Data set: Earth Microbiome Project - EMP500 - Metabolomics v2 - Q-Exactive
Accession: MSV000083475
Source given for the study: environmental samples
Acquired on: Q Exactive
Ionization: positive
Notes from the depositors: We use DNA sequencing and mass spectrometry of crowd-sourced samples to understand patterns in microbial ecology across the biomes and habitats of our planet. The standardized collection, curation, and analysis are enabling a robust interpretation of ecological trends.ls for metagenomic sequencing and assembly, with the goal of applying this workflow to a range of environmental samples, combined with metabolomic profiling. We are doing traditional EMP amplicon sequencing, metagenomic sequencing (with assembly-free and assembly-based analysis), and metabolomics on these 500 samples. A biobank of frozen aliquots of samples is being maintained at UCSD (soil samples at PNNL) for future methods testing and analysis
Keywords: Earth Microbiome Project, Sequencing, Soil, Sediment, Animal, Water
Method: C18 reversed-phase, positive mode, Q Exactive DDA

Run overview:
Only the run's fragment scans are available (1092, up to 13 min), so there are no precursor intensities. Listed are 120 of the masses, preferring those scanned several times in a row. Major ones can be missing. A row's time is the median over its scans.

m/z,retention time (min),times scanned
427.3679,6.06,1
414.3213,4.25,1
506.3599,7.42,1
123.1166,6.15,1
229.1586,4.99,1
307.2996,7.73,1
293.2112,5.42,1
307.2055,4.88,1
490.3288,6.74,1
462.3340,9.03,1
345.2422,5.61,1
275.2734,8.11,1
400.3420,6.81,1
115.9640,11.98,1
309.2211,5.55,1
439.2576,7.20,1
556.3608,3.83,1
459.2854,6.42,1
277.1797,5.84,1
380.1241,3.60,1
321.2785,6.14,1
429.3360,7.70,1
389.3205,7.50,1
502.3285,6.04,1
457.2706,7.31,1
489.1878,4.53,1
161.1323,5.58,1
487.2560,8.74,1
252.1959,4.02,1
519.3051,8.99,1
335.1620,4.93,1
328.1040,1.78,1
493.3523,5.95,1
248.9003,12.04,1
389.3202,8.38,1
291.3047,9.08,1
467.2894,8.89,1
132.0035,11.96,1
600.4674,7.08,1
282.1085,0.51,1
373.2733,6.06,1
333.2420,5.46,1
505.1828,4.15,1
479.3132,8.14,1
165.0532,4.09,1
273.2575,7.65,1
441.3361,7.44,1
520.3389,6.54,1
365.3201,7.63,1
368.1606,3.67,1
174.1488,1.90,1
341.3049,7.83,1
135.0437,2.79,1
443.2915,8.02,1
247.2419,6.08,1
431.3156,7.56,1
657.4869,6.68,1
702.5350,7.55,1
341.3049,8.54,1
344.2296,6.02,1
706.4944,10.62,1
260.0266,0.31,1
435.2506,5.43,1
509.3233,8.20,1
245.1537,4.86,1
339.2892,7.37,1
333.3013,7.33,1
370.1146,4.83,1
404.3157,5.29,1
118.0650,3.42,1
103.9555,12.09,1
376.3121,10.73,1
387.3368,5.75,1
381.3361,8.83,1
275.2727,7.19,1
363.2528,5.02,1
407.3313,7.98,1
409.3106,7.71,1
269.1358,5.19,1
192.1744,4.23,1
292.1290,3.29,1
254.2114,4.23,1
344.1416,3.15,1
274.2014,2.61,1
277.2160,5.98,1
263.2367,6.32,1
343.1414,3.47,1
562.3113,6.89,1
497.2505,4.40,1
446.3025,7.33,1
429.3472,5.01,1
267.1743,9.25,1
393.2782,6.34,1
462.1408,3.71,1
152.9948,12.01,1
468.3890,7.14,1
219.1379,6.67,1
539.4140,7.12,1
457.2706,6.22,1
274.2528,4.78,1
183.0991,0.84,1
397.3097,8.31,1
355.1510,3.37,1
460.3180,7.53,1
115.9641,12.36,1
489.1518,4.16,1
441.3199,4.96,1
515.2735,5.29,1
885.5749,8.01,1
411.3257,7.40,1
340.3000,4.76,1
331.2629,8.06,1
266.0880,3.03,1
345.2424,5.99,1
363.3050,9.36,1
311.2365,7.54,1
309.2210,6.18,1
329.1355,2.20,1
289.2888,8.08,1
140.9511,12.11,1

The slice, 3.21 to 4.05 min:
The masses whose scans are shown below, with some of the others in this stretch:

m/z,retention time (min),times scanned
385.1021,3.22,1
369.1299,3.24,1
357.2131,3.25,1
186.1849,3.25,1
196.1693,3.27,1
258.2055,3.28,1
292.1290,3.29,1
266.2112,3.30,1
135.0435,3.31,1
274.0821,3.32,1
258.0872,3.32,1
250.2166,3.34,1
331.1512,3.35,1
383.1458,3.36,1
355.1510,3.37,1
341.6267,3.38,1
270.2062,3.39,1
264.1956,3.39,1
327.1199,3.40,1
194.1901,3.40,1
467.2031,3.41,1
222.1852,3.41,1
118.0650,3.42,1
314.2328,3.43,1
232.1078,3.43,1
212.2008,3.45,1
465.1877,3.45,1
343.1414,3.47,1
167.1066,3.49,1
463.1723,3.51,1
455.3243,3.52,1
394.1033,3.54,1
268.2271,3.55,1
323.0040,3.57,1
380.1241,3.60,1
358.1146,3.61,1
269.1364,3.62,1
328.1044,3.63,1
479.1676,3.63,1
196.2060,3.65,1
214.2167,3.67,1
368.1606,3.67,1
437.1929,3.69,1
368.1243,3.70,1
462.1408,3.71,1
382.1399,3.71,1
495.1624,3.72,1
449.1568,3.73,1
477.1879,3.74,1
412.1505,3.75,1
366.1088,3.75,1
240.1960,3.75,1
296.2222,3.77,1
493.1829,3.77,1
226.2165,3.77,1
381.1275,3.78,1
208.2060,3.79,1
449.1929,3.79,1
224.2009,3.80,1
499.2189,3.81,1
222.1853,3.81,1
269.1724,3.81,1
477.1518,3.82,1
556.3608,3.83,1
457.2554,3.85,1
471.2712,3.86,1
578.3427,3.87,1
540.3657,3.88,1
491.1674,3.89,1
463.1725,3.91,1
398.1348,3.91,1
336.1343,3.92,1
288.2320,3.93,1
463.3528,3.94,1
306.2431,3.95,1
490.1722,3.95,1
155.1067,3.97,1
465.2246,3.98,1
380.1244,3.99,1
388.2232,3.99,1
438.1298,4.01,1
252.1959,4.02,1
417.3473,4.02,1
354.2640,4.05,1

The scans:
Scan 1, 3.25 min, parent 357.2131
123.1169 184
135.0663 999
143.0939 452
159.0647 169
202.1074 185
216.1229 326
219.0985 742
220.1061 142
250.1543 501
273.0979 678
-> Tentative composition C16H29N4O5+. The call may need more than this one scan.
Annotated peaks: 123.1169 = C9H15+; 135.0663 = C6H7N4+; 159.0647 = C7H11O4+; 202.1074 = C9H16NO4+; 216.1229 = C10H18NO4+; 250.1543 = C13H20N3O2+

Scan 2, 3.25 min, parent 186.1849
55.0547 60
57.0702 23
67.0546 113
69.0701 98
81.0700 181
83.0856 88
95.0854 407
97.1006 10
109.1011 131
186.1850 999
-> Composition C11H24NO+; not identified further.
Annotated peaks: 55.0547 = C4H7+; 57.0702 = C4H9+; 67.0546 = C5H7+; 69.0701 = C5H9+; 81.0700 = C6H9+; 83.0856 = C6H11+; 95.0854 = C7H11+; 109.1011 = C8H13+; 186.1850 = C11H24NO+ (precursor)

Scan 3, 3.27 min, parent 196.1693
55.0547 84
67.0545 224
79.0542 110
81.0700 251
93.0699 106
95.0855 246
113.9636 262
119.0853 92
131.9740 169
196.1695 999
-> Tentative composition C12H22NO+.
Chance of each structure for C12H21NO [M+H]+: Cornifronin A, CCCCC(C)C=C(C)C=CC(N)=O 0.10; Calyxamine B, CC(=O)C=C1CC(C)(C)NC(C)(C)C1 0.07; CC12CCC(CC1=CC(N)O)C2(C)C 0.06; not listed 0.77
Annotated peaks: 55.0547 = C4H7+; 67.0545 = C5H7+; 79.0542 = C6H7+; 81.0700 = C6H9+; 93.0699 = C7H9+; 95.0855 = C7H11+; 119.0853 = C9H11+; 196.1695 = C12H22NO+ (precursor)

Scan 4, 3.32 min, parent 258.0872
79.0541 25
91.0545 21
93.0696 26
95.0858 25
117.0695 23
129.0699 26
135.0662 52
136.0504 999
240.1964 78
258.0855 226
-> Level 4: C13H11N3O3 | [M+H]+.
Annotated peaks: 136.0504 = C6H6N3O+; 258.0855 = C13H12N3O3+ (precursor)

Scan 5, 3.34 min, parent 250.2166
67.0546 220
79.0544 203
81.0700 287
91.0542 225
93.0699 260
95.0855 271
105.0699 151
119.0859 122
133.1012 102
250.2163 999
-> Composition C16H28NO+; not identified further.
Annotated peaks: 67.0546 = C5H7+; 79.0544 = C6H7+; 81.0700 = C6H9+; 91.0542 = C7H7+; 93.0699 = C7H9+; 95.0855 = C7H11+; 105.0699 = C8H9+; 119.0859 = C9H11+; 133.1012 = C10H13+; 250.2163 = C16H28NO+ (precursor)

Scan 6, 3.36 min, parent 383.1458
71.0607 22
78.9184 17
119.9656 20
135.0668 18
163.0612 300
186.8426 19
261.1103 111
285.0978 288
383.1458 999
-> Tentative composition C18H19N6O4+. Another ion of the same compound would help confirm this.
Annotated peaks: 71.0607 = C3H7N2+; 135.0668 = C6H7N4+; 163.0612 = C7H7N4O+; 261.1103 = C13H15N3O3+•; 285.0978 = C14H13N4O3+ (C4H6N2O lost); 383.1458 = C18H19N6O4+ (precursor)

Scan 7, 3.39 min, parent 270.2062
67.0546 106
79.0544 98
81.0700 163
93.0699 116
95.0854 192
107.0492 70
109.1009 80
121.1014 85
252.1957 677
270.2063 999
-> Composition C15H28NO3+; not identified further.
Annotated peaks: 67.0546 = C5H7+; 79.0544 = C6H7+; 81.0700 = C6H9+; 93.0699 = C7H9+; 95.0854 = C7H11+; 107.0492 = C7H7O+; 109.1009 = C8H13+; 252.1957 = C15H26NO2+ (H2O lost); 270.2063 = C15H28NO3+ (precursor)

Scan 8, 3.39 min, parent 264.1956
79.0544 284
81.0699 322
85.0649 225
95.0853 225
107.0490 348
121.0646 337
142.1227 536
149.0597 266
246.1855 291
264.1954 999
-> Composition C16H26NO2+; not identified further.
Annotated peaks: 79.0544 = C6H7+; 81.0699 = C6H9+; 85.0649 = C5H9O+; 95.0853 = C7H11+; 107.0490 = C7H7O+; 121.0646 = C8H9O+; 142.1227 = C8H16NO+; 149.0597 = C9H9O2+; 246.1855 = C16H24NO+ (H2O lost); 264.1954 = C16H26NO2+ (precursor)

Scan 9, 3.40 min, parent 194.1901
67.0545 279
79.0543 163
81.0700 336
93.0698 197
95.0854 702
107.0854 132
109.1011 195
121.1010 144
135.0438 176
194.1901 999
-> Composition C13H24N+; not identified further.
Annotated peaks: 67.0545 = C5H7+; 79.0543 = C6H7+; 81.0700 = C6H9+; 93.0698 = C7H9+; 95.0854 = C7H11+ (C6H13N lost); 107.0854 = C8H11+ (C5H13N lost); 109.1011 = C8H13+ (C5H11N lost); 194.1901 = C13H24N+ (precursor)

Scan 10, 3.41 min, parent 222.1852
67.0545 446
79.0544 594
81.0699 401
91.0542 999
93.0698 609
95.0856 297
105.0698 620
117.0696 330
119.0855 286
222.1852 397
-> Composition C14H24NO+; not identified further.
Annotated peaks: 67.0545 = C5H7+; 79.0544 = C6H7+; 81.0699 = C6H9+; 91.0542 = C7H7+; 93.0698 = C7H9+; 95.0856 = C7H11+; 105.0698 = C8H9+; 117.0696 = C9H9+; 119.0855 = C9H11+; 222.1852 = C14H24NO+ (precursor)

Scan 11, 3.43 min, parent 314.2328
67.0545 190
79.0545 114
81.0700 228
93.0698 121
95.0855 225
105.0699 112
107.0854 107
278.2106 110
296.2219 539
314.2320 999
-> Composition C17H32NO4+; not identified further.
Annotated peaks: 67.0545 = C5H7+; 79.0545 = C6H7+; 81.0700 = C6H9+; 93.0698 = C7H9+; 95.0855 = C7H11+; 105.0699 = C8H9+; 107.0854 = C8H11+; 278.2106 = C17H28NO2+ (2 H2O lost); 296.2219 = C17H30NO3+ (H2O lost); 314.2320 = C17H32NO4+ (precursor)

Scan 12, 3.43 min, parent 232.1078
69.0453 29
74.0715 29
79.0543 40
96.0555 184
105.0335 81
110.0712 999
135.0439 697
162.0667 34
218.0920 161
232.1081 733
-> Composition C12H14N3O2+; not identified further.
Annotated peaks: 79.0543 = C6H7+; 96.0555 = C4H6N3+; 105.0335 = C7H5O+; 110.0712 = C5H8N3+; 135.0439 = C8H7O2+ (C4H7N3 lost); 218.0920 = C11H12N3O2+ (CH2 lost); 232.1081 = C12H14N3O2+ (precursor)

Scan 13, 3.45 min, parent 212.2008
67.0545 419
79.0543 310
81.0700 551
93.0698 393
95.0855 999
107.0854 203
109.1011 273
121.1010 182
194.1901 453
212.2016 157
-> Ion C13H26NO+, likely [M+H]+ of C13H25NO; structure open.
Annotated peaks: 67.0545 = C5H7+; 79.0543 = C6H7+; 81.0700 = C6H9+; 93.0698 = C7H9+; 95.0855 = C7H11+; 107.0854 = C8H11+; 109.1011 = C8H13+; 194.1901 = C13H24N+ (H2O lost); 212.2016 = C13H26NO+ (precursor)

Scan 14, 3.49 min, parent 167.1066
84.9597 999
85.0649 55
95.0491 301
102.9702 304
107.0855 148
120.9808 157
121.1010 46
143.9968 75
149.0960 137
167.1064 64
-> Tentative composition C10H15O2+. Much of the strong signal is not assigned to this ion.

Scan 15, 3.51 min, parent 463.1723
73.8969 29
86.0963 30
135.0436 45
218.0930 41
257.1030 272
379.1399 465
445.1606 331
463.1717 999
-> Neutral losses: H2O to 445.1606. By mass alone: 86.0963 C5H12N+. Formula: undetermined. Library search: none.

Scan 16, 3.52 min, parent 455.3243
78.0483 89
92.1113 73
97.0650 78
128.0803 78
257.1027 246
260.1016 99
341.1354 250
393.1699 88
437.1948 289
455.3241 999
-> Composition C26H44N2NaO3+; not identified further. Another ion of the same compound would help confirm this.

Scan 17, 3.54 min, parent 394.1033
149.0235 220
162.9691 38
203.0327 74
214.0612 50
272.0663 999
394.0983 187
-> Tentative composition C20H16N3O6+.
Annotated peaks: 149.0235 = C8H5O3+; 214.0612 = C11H8N3O2+; 272.0663 = C13H10N3O4+

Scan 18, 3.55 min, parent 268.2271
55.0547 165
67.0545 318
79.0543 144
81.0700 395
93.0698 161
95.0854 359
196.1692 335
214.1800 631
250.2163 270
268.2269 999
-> Composition C16H30NO2+; not identified further.
Annotated peaks: 55.0547 = C4H7+; 67.0545 = C5H7+; 79.0543 = C6H7+; 81.0700 = C6H9+; 93.0698 = C7H9+; 95.0854 = C7H11+; 196.1692 = C12H22NO+ (C4H8O lost); 214.1800 = C12H24NO2+ (C4H6 lost); 250.2163 = C16H28NO+ (H2O lost); 268.2269 = C16H30NO2+ (precursor)

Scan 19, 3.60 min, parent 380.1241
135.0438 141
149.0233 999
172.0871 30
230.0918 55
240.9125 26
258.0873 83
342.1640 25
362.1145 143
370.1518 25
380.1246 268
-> Ion C20H18N3O5+, likely [M+H]+ of C20H17N3O5; structure open.
Chance of each structure for C20H17N3O5 [M+H]+: O=C(Nc1ccc2c(c1)C(=O)N1CCCC1C(=O)N2)c1ccc2c(c1)OCO2 0.29; not listed 0.71
Annotated peaks: 135.0438 = C8H7O2+; 149.0233 = C8H5O3+; 230.0918 = C12H12N3O2+; 258.0873 = C13H12N3O3+; 380.1246 = C20H18N3O5+ (precursor)

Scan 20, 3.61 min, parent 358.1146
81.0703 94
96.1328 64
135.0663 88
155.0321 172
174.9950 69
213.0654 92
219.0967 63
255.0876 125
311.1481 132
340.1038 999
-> Neutral losses: H2O to 340.1038. By mass alone: 135.0663 C6H7N4+. Candidate ion formulas, none certain: C16H16N5O5+, score 0.48. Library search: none.

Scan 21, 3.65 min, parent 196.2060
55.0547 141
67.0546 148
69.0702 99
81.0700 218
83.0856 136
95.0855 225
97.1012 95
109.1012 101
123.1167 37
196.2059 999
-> Composition C13H26N+; not identified further.
Annotated peaks: 55.0547 = C4H7+; 67.0546 = C5H7+; 69.0702 = C5H9+; 81.0700 = C6H9+; 83.0856 = C6H11+; 95.0855 = C7H11+; 97.1012 = C7H13+ (C6H13N lost); 109.1012 = C8H13+ (C5H13N lost); 123.1167 = C9H15+ (C4H11N lost); 196.2059 = C13H26N+ (precursor)

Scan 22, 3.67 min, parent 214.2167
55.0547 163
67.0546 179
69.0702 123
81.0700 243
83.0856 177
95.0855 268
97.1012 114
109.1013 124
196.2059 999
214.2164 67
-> Ion C13H28NO+, likely [M+H]+ of C13H27NO; structure open.
Annotated peaks: 55.0547 = C4H7+; 67.0546 = C5H7+; 69.0702 = C5H9+; 81.0700 = C6H9+; 83.0856 = C6H11+; 95.0855 = C7H11+; 97.1012 = C7H13+; 109.1013 = C8H13+; 196.2059 = C13H26N+ (H2O lost); 214.2164 = C13H28NO+ (precursor)

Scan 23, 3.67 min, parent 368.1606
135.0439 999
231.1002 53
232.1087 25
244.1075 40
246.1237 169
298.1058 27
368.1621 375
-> Ion C20H22N3O4+, likely [M+H]+ of C20H21N3O4; structure open.
Annotated peaks: 135.0439 = C8H7O2+; 244.1075 = C13H14N3O2+; 246.1237 = C13H16N3O2+; 368.1621 = C20H22N3O4+ (precursor)

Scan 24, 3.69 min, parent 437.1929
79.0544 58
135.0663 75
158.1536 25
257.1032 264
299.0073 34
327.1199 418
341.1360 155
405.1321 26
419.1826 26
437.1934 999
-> Tentative composition C22H25N6O4+.
Annotated peaks: 79.0544 = C6H7+; 135.0663 = C6H7N4+; 257.1032 = C13H13N4O2+; 327.1199 = C15H15N6O3+; 341.1360 = C16H17N6O3+ (C6H8O lost); 419.1826 = C22H23N6O3+ (H2O lost); 437.1934 = C22H25N6O4+ (precursor)

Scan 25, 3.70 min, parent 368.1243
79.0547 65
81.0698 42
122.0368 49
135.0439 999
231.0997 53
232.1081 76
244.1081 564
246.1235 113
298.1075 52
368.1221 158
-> Tentative composition C19H18N3O5+. Another ion of the same compound would help confirm this.
Annotated peaks: 79.0547 = C6H7+; 81.0698 = C6H9+; 135.0439 = C8H7O2+; 232.1081 = C12H14N3O2+; 244.1081 = C13H14N3O2+; 298.1075 = C17H16NO4+ (C2H2N2O lost); 368.1221 = C19H18N3O5+ (precursor)

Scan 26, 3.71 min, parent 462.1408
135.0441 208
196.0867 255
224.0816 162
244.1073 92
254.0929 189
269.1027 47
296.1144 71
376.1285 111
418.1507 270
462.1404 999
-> Neutral losses: CO2 to 418.1507. Formula: undetermined. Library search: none.

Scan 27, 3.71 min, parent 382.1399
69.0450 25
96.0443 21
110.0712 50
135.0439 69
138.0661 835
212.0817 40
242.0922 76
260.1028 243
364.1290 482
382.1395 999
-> Ion C20H20N3O5+, likely [M+H]+ of C20H19N3O5; structure open. Class: Benzodioxoles.
Annotated peaks: 110.0712 = C5H8N3+; 135.0439 = C8H7O2+; 138.0661 = C6H8N3O+; 212.0817 = C12H10N3O+; 242.0922 = C13H12N3O2+; 260.1028 = C13H14N3O3+; 364.1290 = C20H18N3O4+ (H2O lost); 382.1395 = C20H20N3O5+ (precursor)

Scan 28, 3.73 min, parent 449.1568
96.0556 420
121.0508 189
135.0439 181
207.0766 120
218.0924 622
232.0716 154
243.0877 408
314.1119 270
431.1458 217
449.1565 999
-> Ion C22H21N6O5+, likely [M+H]+ of C22H20N6O5; structure open.
Annotated peaks: 96.0556 = C4H6N3+; 121.0508 = C5H5N4+; 135.0439 = C8H7O2+; 207.0766 = C10H11N2O3+; 218.0924 = C11H12N3O2+; 232.0716 = C11H10N3O3+; 243.0877 = C12H11N4O2+; 314.1119 = C14H14N6O3+•; 431.1458 = C22H19N6O4+ (H2O lost); 449.1565 = C22H21N6O5+ (precursor)

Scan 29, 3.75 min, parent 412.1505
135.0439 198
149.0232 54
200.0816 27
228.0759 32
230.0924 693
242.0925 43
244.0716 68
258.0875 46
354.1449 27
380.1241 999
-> Neutral losses: CH4O to 380.1241. Candidate ion formulas, none certain: C19H24F2N3O3S+, score 0.58; C21H22N3O6+, score 0.39. If right, neutral C19H23F2N3O3S, [M+H]+. Assuming C19H24F2N3O3S+: peaks explained: 380.1241 C18H20F2N3O2S+, 230.0924 C12H12N3O2+, 135.0439 C8H7O2+. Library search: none.

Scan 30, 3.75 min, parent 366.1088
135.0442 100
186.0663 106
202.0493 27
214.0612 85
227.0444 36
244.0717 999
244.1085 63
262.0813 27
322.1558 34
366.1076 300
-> Candidate ion formulas, none certain: C19H16N3O5+, score 0.23. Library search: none.

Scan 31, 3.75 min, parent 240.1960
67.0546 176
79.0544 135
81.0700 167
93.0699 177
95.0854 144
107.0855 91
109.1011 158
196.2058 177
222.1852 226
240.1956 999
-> Composition C14H26NO2+; not identified further.
Annotated peaks: 67.0546 = C5H7+; 79.0544 = C6H7+; 81.0700 = C6H9+; 93.0699 = C7H9+; 95.0854 = C7H11+; 107.0855 = C8H11+; 109.1011 = C8H13+; 196.2058 = C13H26N+ (CO2 lost); 222.1852 = C14H24NO+ (H2O lost); 240.1956 = C14H26NO2+ (precursor)

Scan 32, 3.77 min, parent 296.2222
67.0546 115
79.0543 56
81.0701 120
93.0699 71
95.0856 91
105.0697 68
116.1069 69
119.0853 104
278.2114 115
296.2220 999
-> Composition C17H30NO3+; not identified further.
Annotated peaks: 67.0546 = C5H7+; 79.0543 = C6H7+; 81.0701 = C6H9+; 93.0699 = C7H9+; 95.0856 = C7H11+; 105.0697 = C8H9+; 116.1069 = C6H14NO+; 119.0853 = C9H11+; 278.2114 = C17H28NO2+ (H2O lost); 296.2220 = C17H30NO3+ (precursor)

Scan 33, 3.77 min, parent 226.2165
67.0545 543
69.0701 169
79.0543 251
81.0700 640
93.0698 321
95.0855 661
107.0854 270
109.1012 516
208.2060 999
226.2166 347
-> Ion C14H28NO+, likely [M+H]+ of C14H27NO; structure open.
Annotated peaks: 67.0545 = C5H7+; 69.0701 = C5H9+; 79.0543 = C6H7+; 81.0700 = C6H9+; 93.0698 = C7H9+; 95.0855 = C7H11+; 107.0854 = C8H11+; 109.1012 = C8H13+; 208.2060 = C14H26N+ (H2O lost); 226.2166 = C14H28NO+ (precursor)

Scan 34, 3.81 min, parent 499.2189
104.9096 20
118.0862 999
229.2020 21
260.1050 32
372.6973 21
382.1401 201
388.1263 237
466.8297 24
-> By mass alone: 118.0862 C5H12NO2+. Candidate ion formulas, none certain: C25H31N4O7+, score 0.09. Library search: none.

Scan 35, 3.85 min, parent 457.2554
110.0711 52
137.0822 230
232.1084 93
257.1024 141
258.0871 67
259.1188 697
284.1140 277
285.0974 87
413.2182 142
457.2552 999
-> By mass alone: 137.0822 C6H9N4+, 110.0711 C5H8N3+. Candidate ion formulas, none certain: C23H33N6O4+, score 0.47. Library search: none.

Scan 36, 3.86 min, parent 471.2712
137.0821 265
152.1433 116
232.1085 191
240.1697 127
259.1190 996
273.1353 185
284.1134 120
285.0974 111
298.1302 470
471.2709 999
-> Candidate ion formulas, none certain: C24H35N6O4+, score 0.53. If right, neutral C24H34N6O4, [M+H]+. Assuming C24H35N6O4+: fragment formulas: 298.1302 C15H16N5O2+, 285.0974 C14H13N4O3+, 284.1134 C14H14N5O2+, 273.1353 C14H17N4O2+, 259.1190 C13H15N4O2+, 240.1697 C12H22N3O2+, 232.1085 C12H14N3O2+, 152.1433 C10H18N+, 137.0821 C6H9N4+. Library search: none.

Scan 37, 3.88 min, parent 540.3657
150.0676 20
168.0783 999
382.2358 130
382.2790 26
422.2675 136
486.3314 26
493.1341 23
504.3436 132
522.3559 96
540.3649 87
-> Neutral losses: 2 H2O to 504.3436. Candidate ion formulas, none certain: C26H55NO8P+, score 0.86; C31H51NNaO5+, score 0.12. If right, neutral C26H54NO8P, [M+H]+. Assuming C26H55NO8P+: assigned product ions: 522.3559 C26H53NO7P+, 504.3436 C26H51NO6P+, 422.2675 C20H41NO6P+, 382.2358 C17H37NO6P+, 168.0783 C5H15NO3P+. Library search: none.

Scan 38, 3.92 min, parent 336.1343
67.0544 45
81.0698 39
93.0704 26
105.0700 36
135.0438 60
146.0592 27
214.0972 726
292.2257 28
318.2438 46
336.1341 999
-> Candidate ion formulas, none certain: C19H18N3O3+, score 0.84. If right, neutral C19H17N3O3, [M+H]+. Assuming C19H18N3O3+: assigned product ions: 214.0972 C12H12N3O+, 135.0438 C8H7O2+, 105.0700 C8H9+, 81.0698 C6H9+, 67.0544 C5H7+. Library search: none.

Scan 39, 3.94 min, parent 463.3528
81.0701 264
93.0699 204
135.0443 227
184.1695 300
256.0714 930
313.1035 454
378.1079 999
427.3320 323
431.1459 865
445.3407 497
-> Neutral losses: 2 H2O to 427.3320. By mass alone: 93.0699 C7H9+, 81.0701 C6H9+. Formula: undetermined. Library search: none.

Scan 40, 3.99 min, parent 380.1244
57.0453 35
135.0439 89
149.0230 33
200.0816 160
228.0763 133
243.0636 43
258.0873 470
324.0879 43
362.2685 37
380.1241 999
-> Ion C20H18N3O5+, likely [M+H]+ of C20H17N3O5; structure open. This scan alone may not settle the call.
Annotated peaks: 57.0453 = C2H5N2+; 135.0439 = C8H7O2+; 149.0230 = C8H5O3+; 200.0816 = C11H10N3O+; 228.0763 = C12H10N3O2+; 258.0873 = C13H12N3O3+; 380.1241 = C20H18N3O5+ (precursor)

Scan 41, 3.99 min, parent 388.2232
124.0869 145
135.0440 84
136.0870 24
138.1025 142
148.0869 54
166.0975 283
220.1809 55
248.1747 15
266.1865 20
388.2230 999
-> Candidate ion formulas, none certain: C21H30N3O4+, score 0.78. If right, neutral C21H29N3O4, [M+H]+. Assuming C21H30N3O4+: peaks explained: 266.1865 C14H24N3O2+, 248.1747 C14H22N3O+, 220.1809 C13H22N3+, 166.0975 C8H12N3O+, 148.0869 C8H10N3+, 138.1025 C7H12N3+, 136.0870 C7H10N3+, 135.0440 C8H7O2+, 124.0869 C6H10N3+. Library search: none.

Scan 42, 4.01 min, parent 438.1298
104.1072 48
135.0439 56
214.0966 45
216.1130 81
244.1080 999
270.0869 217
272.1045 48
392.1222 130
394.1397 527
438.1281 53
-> Neutral losses: CO2 to 394.1397. Candidate ion formulas, none certain: C19H26ClNNaO7+, score 0.12. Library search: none.

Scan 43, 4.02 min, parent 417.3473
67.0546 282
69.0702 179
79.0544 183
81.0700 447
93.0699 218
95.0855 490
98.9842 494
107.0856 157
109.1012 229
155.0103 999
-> Tentative composition C26H45N2O2+. This scan alone may not settle the call.
Annotated peaks: 67.0546 = C5H7+; 69.0702 = C5H9+; 79.0544 = C6H7+; 81.0700 = C6H9+; 93.0699 = C7H9+; 95.0855 = C7H11+; 107.0856 = C8H11+; 109.1012 = C8H13+

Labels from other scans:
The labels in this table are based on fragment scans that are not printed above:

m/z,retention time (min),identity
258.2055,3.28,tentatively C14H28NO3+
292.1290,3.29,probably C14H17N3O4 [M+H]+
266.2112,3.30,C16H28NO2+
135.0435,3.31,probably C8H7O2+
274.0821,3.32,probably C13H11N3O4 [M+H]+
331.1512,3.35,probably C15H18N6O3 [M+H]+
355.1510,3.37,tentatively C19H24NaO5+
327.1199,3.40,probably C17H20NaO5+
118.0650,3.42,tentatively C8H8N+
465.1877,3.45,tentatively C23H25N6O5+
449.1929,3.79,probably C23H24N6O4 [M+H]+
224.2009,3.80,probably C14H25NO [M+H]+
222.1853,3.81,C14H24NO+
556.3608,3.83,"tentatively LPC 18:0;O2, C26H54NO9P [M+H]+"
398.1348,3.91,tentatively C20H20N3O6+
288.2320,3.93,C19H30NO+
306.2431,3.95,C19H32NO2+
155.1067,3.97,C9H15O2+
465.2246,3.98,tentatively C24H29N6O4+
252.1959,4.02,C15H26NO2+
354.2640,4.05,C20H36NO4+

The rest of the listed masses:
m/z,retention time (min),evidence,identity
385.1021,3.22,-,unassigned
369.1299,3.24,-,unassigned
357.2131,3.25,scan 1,tentatively C16H29N4O5+
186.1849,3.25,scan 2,C11H24NO+
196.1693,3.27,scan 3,tentatively C12H22NO+
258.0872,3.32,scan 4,probably C13H11N3O3 [M+H]+
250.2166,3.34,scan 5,C16H28NO+
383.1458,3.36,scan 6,tentatively C18H19N6O4+
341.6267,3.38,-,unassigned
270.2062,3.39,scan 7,C15H28NO3+
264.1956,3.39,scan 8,C16H26NO2+
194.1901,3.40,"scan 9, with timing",probably [M+H-H2O]+ of the molecule that gives 212.2008 (C13H25NO)
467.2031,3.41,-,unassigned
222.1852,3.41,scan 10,C14H24NO+
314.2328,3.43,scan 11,C17H32NO4+
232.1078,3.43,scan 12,C12H14N3O2+
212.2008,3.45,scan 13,probably C13H25NO [M+H]+
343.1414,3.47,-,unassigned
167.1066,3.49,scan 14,tentatively C10H15O2+ (the spectrum may be mixed)
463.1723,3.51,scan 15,unassigned
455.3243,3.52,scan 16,probably C26H44N2NaO3+
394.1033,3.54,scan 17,tentatively C20H16N3O6+
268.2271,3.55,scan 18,C16H30NO2+
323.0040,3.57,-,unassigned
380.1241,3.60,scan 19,probably C20H17N3O5 [M+H]+
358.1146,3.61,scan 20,unassigned
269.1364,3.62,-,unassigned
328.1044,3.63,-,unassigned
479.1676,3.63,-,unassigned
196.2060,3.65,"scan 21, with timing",probably [M+H-H2O]+ of the molecule that gives 214.2167 (C13H27NO)
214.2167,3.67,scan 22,probably C13H27NO [M+H]+
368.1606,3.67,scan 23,probably C20H21N3O4 [M+H]+
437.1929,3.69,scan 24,tentatively C22H25N6O4+
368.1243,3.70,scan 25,tentatively C19H18N3O5+
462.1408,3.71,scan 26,unassigned
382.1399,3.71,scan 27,probably C20H19N3O5 [M+H]+
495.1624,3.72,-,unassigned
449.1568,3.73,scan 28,probably C22H20N6O5 [M+H]+
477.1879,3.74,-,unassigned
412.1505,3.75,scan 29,unassigned
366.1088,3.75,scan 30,unassigned
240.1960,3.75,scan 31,C14H26NO2+
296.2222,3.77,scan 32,C17H30NO3+
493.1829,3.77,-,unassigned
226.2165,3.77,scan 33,probably C14H27NO [M+H]+
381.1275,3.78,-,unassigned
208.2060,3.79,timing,probably [M+H-H2O]+ of the molecule that gives 226.2165 (C14H27NO)
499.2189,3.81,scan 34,unassigned
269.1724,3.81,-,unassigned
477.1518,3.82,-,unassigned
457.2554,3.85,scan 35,unassigned
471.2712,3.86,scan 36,unassigned
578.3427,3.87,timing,probably [M+Na]+ of the molecule that gives 556.3608 (tentatively LPC 18:0;O2)
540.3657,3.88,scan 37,unassigned
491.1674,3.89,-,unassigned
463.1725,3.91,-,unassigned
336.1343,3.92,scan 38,unassigned
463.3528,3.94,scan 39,unassigned
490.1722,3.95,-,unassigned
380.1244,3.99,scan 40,probably C20H17N3O5 [M+H]+
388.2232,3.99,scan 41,unassigned
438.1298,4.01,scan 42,unassigned
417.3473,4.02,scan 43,tentatively C26H45N2O2+

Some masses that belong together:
- At 3.45 min, 2 masses probably come from one molecule, C13H25NO: 212.2008 [M+H]+ and 194.1901 [M+H-H2O]+.
- At 3.67 min, 2 masses probably come from one molecule, C13H27NO: 214.2167 [M+H]+ and 196.2060 [M+H-H2O]+.
- At 3.77 min, 2 masses probably come from one molecule, C14H27NO: 226.2165 [M+H]+ and 208.2060 [M+H-H2O]+.
- At 3.83 min, 2 masses probably come from one molecule, tentatively LPC 18:0;O2 (C26H54NO9P): 556.3608 [M+H]+ and 578.3427 [M+Na]+.